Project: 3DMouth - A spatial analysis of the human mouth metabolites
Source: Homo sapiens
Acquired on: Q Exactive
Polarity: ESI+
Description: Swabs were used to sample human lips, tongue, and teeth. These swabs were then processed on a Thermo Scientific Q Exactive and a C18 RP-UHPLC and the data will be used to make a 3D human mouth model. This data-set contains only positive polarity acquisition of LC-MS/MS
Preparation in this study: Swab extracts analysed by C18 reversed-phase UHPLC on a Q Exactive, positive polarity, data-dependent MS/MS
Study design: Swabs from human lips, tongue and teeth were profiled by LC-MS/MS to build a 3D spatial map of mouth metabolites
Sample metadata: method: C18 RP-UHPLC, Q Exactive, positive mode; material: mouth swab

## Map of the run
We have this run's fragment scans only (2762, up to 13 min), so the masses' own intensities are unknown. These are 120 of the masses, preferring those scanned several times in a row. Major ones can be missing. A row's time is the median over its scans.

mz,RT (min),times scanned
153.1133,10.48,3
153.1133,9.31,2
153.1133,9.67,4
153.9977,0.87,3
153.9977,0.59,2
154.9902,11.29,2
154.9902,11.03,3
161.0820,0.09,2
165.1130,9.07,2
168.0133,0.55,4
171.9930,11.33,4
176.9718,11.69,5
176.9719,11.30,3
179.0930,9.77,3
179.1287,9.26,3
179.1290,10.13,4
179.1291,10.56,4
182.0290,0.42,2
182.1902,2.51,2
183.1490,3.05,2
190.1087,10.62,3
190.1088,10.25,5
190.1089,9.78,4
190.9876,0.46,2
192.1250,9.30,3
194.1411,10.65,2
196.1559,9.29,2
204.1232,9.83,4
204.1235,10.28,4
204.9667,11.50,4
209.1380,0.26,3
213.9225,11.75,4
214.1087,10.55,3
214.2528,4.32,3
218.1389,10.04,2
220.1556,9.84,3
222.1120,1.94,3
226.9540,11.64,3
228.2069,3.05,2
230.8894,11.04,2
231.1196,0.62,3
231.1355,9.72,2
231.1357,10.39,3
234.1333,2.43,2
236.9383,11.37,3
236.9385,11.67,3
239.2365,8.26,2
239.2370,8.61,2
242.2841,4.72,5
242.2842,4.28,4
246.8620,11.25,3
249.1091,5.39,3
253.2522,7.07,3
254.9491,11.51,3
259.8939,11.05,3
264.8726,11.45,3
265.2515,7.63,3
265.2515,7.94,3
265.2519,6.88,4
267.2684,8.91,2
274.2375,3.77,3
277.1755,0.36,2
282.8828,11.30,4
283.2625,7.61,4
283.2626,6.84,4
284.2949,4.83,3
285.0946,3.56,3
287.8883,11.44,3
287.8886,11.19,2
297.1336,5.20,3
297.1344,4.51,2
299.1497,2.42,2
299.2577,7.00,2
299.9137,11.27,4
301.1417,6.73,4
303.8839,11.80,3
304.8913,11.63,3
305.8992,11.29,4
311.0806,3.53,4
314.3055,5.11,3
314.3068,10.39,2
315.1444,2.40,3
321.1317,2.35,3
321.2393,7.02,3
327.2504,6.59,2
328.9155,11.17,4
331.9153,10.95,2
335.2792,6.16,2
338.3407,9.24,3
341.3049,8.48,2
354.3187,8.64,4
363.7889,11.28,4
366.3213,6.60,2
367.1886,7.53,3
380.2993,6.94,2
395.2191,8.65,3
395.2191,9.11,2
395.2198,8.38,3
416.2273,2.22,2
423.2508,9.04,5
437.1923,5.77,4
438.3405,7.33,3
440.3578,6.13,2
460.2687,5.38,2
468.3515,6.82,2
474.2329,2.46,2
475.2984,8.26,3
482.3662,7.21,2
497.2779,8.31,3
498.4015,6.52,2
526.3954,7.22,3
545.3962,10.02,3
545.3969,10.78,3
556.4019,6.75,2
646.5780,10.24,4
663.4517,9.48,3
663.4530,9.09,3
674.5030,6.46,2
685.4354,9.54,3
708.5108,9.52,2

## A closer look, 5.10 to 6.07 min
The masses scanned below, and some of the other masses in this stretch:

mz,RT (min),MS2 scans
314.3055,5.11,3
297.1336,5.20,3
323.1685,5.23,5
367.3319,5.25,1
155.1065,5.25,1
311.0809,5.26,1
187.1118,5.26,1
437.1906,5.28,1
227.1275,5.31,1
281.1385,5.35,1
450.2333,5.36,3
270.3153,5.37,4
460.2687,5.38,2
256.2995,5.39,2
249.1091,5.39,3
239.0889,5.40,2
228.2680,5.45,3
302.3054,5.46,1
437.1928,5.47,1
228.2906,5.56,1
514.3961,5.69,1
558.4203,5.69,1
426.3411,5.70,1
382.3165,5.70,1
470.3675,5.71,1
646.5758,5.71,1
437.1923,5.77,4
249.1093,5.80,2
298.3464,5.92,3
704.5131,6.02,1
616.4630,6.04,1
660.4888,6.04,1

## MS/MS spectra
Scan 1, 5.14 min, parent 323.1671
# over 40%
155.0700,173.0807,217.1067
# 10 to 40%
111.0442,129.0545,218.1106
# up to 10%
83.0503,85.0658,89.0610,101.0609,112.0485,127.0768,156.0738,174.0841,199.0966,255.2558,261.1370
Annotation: Fragments with one fitting formula: 101.0609 C5H9O2+, 89.0610 C4H9O2+.

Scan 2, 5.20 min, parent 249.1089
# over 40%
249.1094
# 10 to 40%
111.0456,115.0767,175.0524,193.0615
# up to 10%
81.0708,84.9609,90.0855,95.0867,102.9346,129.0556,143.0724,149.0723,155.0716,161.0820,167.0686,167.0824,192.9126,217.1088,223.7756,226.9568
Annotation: Best ion formula, uncertain: C12H18NaO4+. A better scan would help confirm this.

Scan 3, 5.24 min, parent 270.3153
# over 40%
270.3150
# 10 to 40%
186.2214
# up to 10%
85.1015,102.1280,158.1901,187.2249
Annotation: Ion formula C18H40N+; adduct and structure open. Estimated probability 1.00. Likely class: Organonitrogen compounds.
Peak formulas, by exact mass:
  85.1015 C6H13+
  102.1280 C6H16N+
  158.1901 C10H24N+
  186.2214 C12H28N+ loss of C6H12
  270.3150 precursor

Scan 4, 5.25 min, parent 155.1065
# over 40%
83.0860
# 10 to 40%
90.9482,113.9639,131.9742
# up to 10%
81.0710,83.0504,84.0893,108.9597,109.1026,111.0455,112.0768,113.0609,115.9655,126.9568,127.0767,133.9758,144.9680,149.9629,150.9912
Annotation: Ion formula C9H15O2+; adduct and structure open. Estimated probability 0.97.
Peak formulas, by exact mass:
  83.0860 C6H11+ loss of C3H4O2
Chance of each structure for C9H14O2 [M+H]+:
  [(E)-hex-3-enyl] prop-2-enoate, C=CC(=O)OCCC=CCC: 21%
  something else: 79%

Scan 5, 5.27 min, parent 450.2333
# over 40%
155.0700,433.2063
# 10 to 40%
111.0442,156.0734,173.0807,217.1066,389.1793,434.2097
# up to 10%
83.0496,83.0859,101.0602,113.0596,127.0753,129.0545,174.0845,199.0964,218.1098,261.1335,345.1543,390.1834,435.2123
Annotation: Likely 1,4,7,14,17,20-hexaoxacyclohexacosane-8,13,21,26-tetrone, O=C1CCCCC(=O)OCCOCCOC(=O)CCCCC(=O)OCCOCCO1 (C20H32O10, [M+NH4]+). Estimated probability 0.74. Likely class: Carboxylic acids and derivatives.
Peak formulas, by exact mass:
  83.0496 C5H7O+
  111.0442 C6H7O2+
  129.0545 C6H9O3+
  173.0807 C8H13O4+
  217.1066 C10H17O5+
  389.1793 C18H29O9+ loss of C2H7NO
  433.2063 C20H33O10+ loss of NH3
Chance of each structure for C20H32O10 [M+NH4]+:
  1,4,7,14,17,20-hexaoxacyclohexacosane-8,13,21,26-tetrone, O=C1CCCCC(=O)OCCOCCOC(=O)CCCCC(=O)OCCOCCO1: 74%
  something else: 26%

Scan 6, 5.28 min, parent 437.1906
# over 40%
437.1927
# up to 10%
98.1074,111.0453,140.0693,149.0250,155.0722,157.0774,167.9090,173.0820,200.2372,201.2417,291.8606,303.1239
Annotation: Fragments with one fitting formula: 111.0453 C6H7O2+. Formula candidates: C19H30N2NaO8+, score 0.08.

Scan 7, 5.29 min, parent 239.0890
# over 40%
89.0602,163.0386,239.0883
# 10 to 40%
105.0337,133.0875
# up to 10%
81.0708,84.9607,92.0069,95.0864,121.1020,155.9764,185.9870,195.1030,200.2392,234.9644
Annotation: Ion formula C10H16NaO5+; adduct and structure open. This ion alone may not settle the call. Estimated probability 0.97.
Peak formulas, by exact mass:
  81.0708 C6H9+
  89.0602 C4H9O2+
  95.0864 C7H11+
  105.0337 C7H5O+
  121.1020 C9H13+
  133.0875 C6H13O3+
  239.0883 precursor

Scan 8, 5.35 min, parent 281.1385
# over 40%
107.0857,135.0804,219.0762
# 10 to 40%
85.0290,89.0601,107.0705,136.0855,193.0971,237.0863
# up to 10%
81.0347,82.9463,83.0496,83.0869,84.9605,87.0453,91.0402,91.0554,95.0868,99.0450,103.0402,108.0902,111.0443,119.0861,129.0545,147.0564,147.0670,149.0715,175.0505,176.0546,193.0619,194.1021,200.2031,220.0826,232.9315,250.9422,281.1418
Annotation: Ion formula C15H21O5+; adduct and structure open. Estimated probability 0.99.
Peak formulas, by exact mass:
  81.0347 C5H5O+
  83.0496 C5H7O+
  85.0290 C4H5O2+
  87.0453 C4H7O2+
  89.0601 C4H9O2+
  91.0402 C3H7O3+
  107.0705 C4H11O3+
  107.0857 C8H11+
  111.0443 C6H7O2+
  119.0861 C9H11+
  129.0545 C6H9O3+
  135.0804 C9H11O+
  281.1418 precursor
Chance of each structure for C15H22O6 [M+H-H2O]+:
  Cc1ccc(C2OC(CO)C(O)C(C(O)CO)O2)cc1C: 9%
  Cc1ccc(C2OCC(O)C(C(O)C(O)CO)O2)c(C)c1: 5%
  something else: 86%

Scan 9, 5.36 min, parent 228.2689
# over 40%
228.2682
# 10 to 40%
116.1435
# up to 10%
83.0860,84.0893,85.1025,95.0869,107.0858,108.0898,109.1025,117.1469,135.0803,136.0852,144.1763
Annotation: Ion formula C15H34N+; adduct and structure open. Estimated probability 0.98. Likely class: Organonitrogen compounds.
Peak formulas, by exact mass:
  83.0860 C6H11+
  116.1435 C7H18N+
  228.2682 precursor

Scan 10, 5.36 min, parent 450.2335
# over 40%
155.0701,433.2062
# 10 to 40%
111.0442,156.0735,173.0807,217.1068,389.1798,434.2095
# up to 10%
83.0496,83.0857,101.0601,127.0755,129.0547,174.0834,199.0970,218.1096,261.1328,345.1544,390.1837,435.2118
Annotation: Likely 1,4,7,14,17,20-hexaoxacyclohexacosane-8,13,21,26-tetrone, O=C1CCCCC(=O)OCCOCCOC(=O)CCCCC(=O)OCCOCCO1 (C20H32O10, [M+NH4]+). Estimated probability 0.74. Likely class: Carboxylic acids and derivatives.
Peak formulas, by exact mass:
  83.0496 C5H7O+
  111.0442 C6H7O2+
  173.0807 C8H13O4+
  217.1068 C10H17O5+
  389.1798 C18H29O9+ loss of C2H7NO
  433.2062 C20H33O10+ loss of NH3
Chance of each structure for C20H32O10 [M+NH4]+:
  1,4,7,14,17,20-hexaoxacyclohexacosane-8,13,21,26-tetrone, O=C1CCCCC(=O)OCCOCCOC(=O)CCCCC(=O)OCCOCCO1: 74%
  something else: 26%

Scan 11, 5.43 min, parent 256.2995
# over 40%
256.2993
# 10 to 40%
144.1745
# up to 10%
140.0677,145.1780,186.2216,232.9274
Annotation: Ion formula C17H38N+; adduct and structure open. Estimated probability 1.00. Likely class: Organonitrogen compounds.
Peak formulas, by exact mass:
  144.1745 C9H22N+
  186.2216 C12H28N+ loss of C5H10
  256.2993 precursor

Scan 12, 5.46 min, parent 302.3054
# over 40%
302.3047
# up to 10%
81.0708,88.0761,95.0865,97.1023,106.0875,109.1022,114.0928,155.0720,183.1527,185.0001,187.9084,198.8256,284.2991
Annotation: Ion formula C18H40NO2+; adduct and structure open. Estimated probability 0.99. Likely class: Fatty Acyls.
Peak formulas, by exact mass:
  81.0708 C6H9+
  95.0865 C7H11+
  97.1023 C7H13+
  109.1022 C8H13+
  302.3047 precursor

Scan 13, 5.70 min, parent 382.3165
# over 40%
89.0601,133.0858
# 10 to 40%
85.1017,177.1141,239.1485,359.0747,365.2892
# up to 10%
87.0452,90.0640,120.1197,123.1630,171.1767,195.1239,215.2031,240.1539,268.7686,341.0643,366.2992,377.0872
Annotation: Ion C19H44NO6+, likely [M+NH4]+ of C19H40O6; structure open. Estimated probability 0.98. Likely class: Organooxygen compounds.
Peak formulas, by exact mass:
  85.1017 C6H13+
  89.0601 C4H9O2+
  133.0858 C6H13O3+
  177.1141 C8H17O4+
  239.1485 C10H23O6+
  365.2892 C19H41O6+ loss of NH3

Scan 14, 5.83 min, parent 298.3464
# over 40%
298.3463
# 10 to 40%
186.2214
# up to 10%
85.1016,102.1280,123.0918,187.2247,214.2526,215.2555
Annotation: Ion formula C20H44N+; adduct and structure open. Estimated probability 0.97. Likely class: Organonitrogen compounds.
Peak formulas, by exact mass:
  85.1016 C6H13+
  102.1280 C6H16N+
  186.2214 C12H28N+
  214.2526 C14H32N+ loss of C6H12
  298.3463 precursor

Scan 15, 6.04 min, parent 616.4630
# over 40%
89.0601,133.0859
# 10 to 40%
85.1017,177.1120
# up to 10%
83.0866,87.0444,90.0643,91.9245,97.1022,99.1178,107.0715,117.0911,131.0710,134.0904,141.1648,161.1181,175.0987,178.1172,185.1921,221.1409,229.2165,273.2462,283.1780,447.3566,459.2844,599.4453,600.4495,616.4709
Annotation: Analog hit: Polidocanol | CCCCCCCCCCCCOCCOCCOCCOCCOCCOCCOCCOCCOCCO | [M+NH4]+ | delta +15.9949 | +O. Likely C30H62O11, observed as [M+NH4]+. Probably an extra oxygen (hydroxylated or oxidized form); the site is not known. The formula is firmer than the structure.
Peak formulas, by exact mass:
  83.0866 C6H11+
  85.1017 C6H13+
  87.0444 C4H7O2+
  89.0601 C4H9O2+
  97.1022 C7H13+
  99.1178 C7H15+
  107.0715 C4H11O3+
  117.0911 C6H13O2+
  131.0710 C6H11O3+
  133.0859 C6H13O3+
  161.1181 C8H17O3+
  177.1120 C8H17O4+
  185.1921 C12H25O+
  221.1409 C10H21O5+
  229.2165 C14H29O2+
  283.1780 C12H27O7+
  616.4709 precursor

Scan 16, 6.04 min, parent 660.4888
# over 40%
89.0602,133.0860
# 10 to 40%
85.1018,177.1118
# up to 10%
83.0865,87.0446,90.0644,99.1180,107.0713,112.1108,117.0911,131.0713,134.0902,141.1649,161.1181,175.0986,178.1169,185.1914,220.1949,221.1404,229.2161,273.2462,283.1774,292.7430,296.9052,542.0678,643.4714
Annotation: Ion C32H70NO12+, likely [M+NH4]+ of C32H66O12; structure open. Estimated probability 0.96. Likely class: Organooxygen compounds.
Peak formulas, by exact mass:
  85.1018 C6H13+
  87.0446 C4H7O2+
  89.0602 C4H9O2+
  117.0911 C6H13O2+
  133.0860 C6H13O3+
  177.1118 C8H17O4+
  229.2161 C14H29O2+
Chance of each structure for C32H66O12 [M+NH4]+:
  CCCCCCCCCCOCCOCCOCCOCCOCCOCCOCCOCCOCCOCCOCCO: 47%
  something else: 53%

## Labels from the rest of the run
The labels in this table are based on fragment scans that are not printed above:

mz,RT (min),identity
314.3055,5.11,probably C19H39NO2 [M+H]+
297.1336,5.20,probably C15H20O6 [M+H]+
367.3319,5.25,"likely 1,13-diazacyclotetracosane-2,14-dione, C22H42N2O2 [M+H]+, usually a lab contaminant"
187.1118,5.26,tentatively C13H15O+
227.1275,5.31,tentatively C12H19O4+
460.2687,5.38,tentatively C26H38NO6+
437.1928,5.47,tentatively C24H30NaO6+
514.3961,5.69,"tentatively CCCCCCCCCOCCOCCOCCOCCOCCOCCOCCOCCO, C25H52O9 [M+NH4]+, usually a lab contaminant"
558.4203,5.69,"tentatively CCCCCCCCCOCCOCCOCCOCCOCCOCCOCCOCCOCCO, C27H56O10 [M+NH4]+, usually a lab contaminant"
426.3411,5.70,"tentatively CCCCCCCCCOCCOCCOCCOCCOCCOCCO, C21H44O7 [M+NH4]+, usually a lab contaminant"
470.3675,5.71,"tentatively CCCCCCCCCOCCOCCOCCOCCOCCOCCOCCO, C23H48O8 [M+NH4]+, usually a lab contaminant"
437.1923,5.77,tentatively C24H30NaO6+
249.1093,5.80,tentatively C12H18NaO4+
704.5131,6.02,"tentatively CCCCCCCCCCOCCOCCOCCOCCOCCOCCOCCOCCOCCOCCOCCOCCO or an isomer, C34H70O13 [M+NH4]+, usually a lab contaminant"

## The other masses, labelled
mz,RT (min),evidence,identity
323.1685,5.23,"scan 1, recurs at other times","no label (perhaps background, or a peak's tail)"
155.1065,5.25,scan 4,C9H15O2+
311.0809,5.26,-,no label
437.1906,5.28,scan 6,no label
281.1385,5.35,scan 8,C15H21O5+
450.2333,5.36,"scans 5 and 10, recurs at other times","likely 1,4,7,14,17,20-hexaoxacyclohexacosane-8,13,21,26-tetrone, C20H32O10 [M+NH4]+, usually a lab contaminant (perhaps background, or a peak's tail)"
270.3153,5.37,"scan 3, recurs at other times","C18H40N+ (perhaps background, or a peak's tail)"
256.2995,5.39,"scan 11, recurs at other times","C17H38N+ (perhaps background, or a peak's tail)"
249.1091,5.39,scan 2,tentatively C12H18NaO4+
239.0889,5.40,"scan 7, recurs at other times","probably C10H16NaO5+ (perhaps background, or a peak's tail)"
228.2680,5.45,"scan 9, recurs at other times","C15H34N+ (perhaps background, or a peak's tail)"
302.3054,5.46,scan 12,C18H40NO2+
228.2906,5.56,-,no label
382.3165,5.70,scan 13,"probably C19H40O6 [M+NH4]+, in a PEG-type series, so probably a contaminant"
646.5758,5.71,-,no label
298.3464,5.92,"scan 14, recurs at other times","C20H44N+ (perhaps background, or a peak's tail)"
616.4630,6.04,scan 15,"probably C30H62O11 [M+NH4]+, in a PEG-type series, so probably a contaminant"
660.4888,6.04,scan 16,"probably C32H66O12 [M+NH4]+, in a PEG-type series, so probably a contaminant"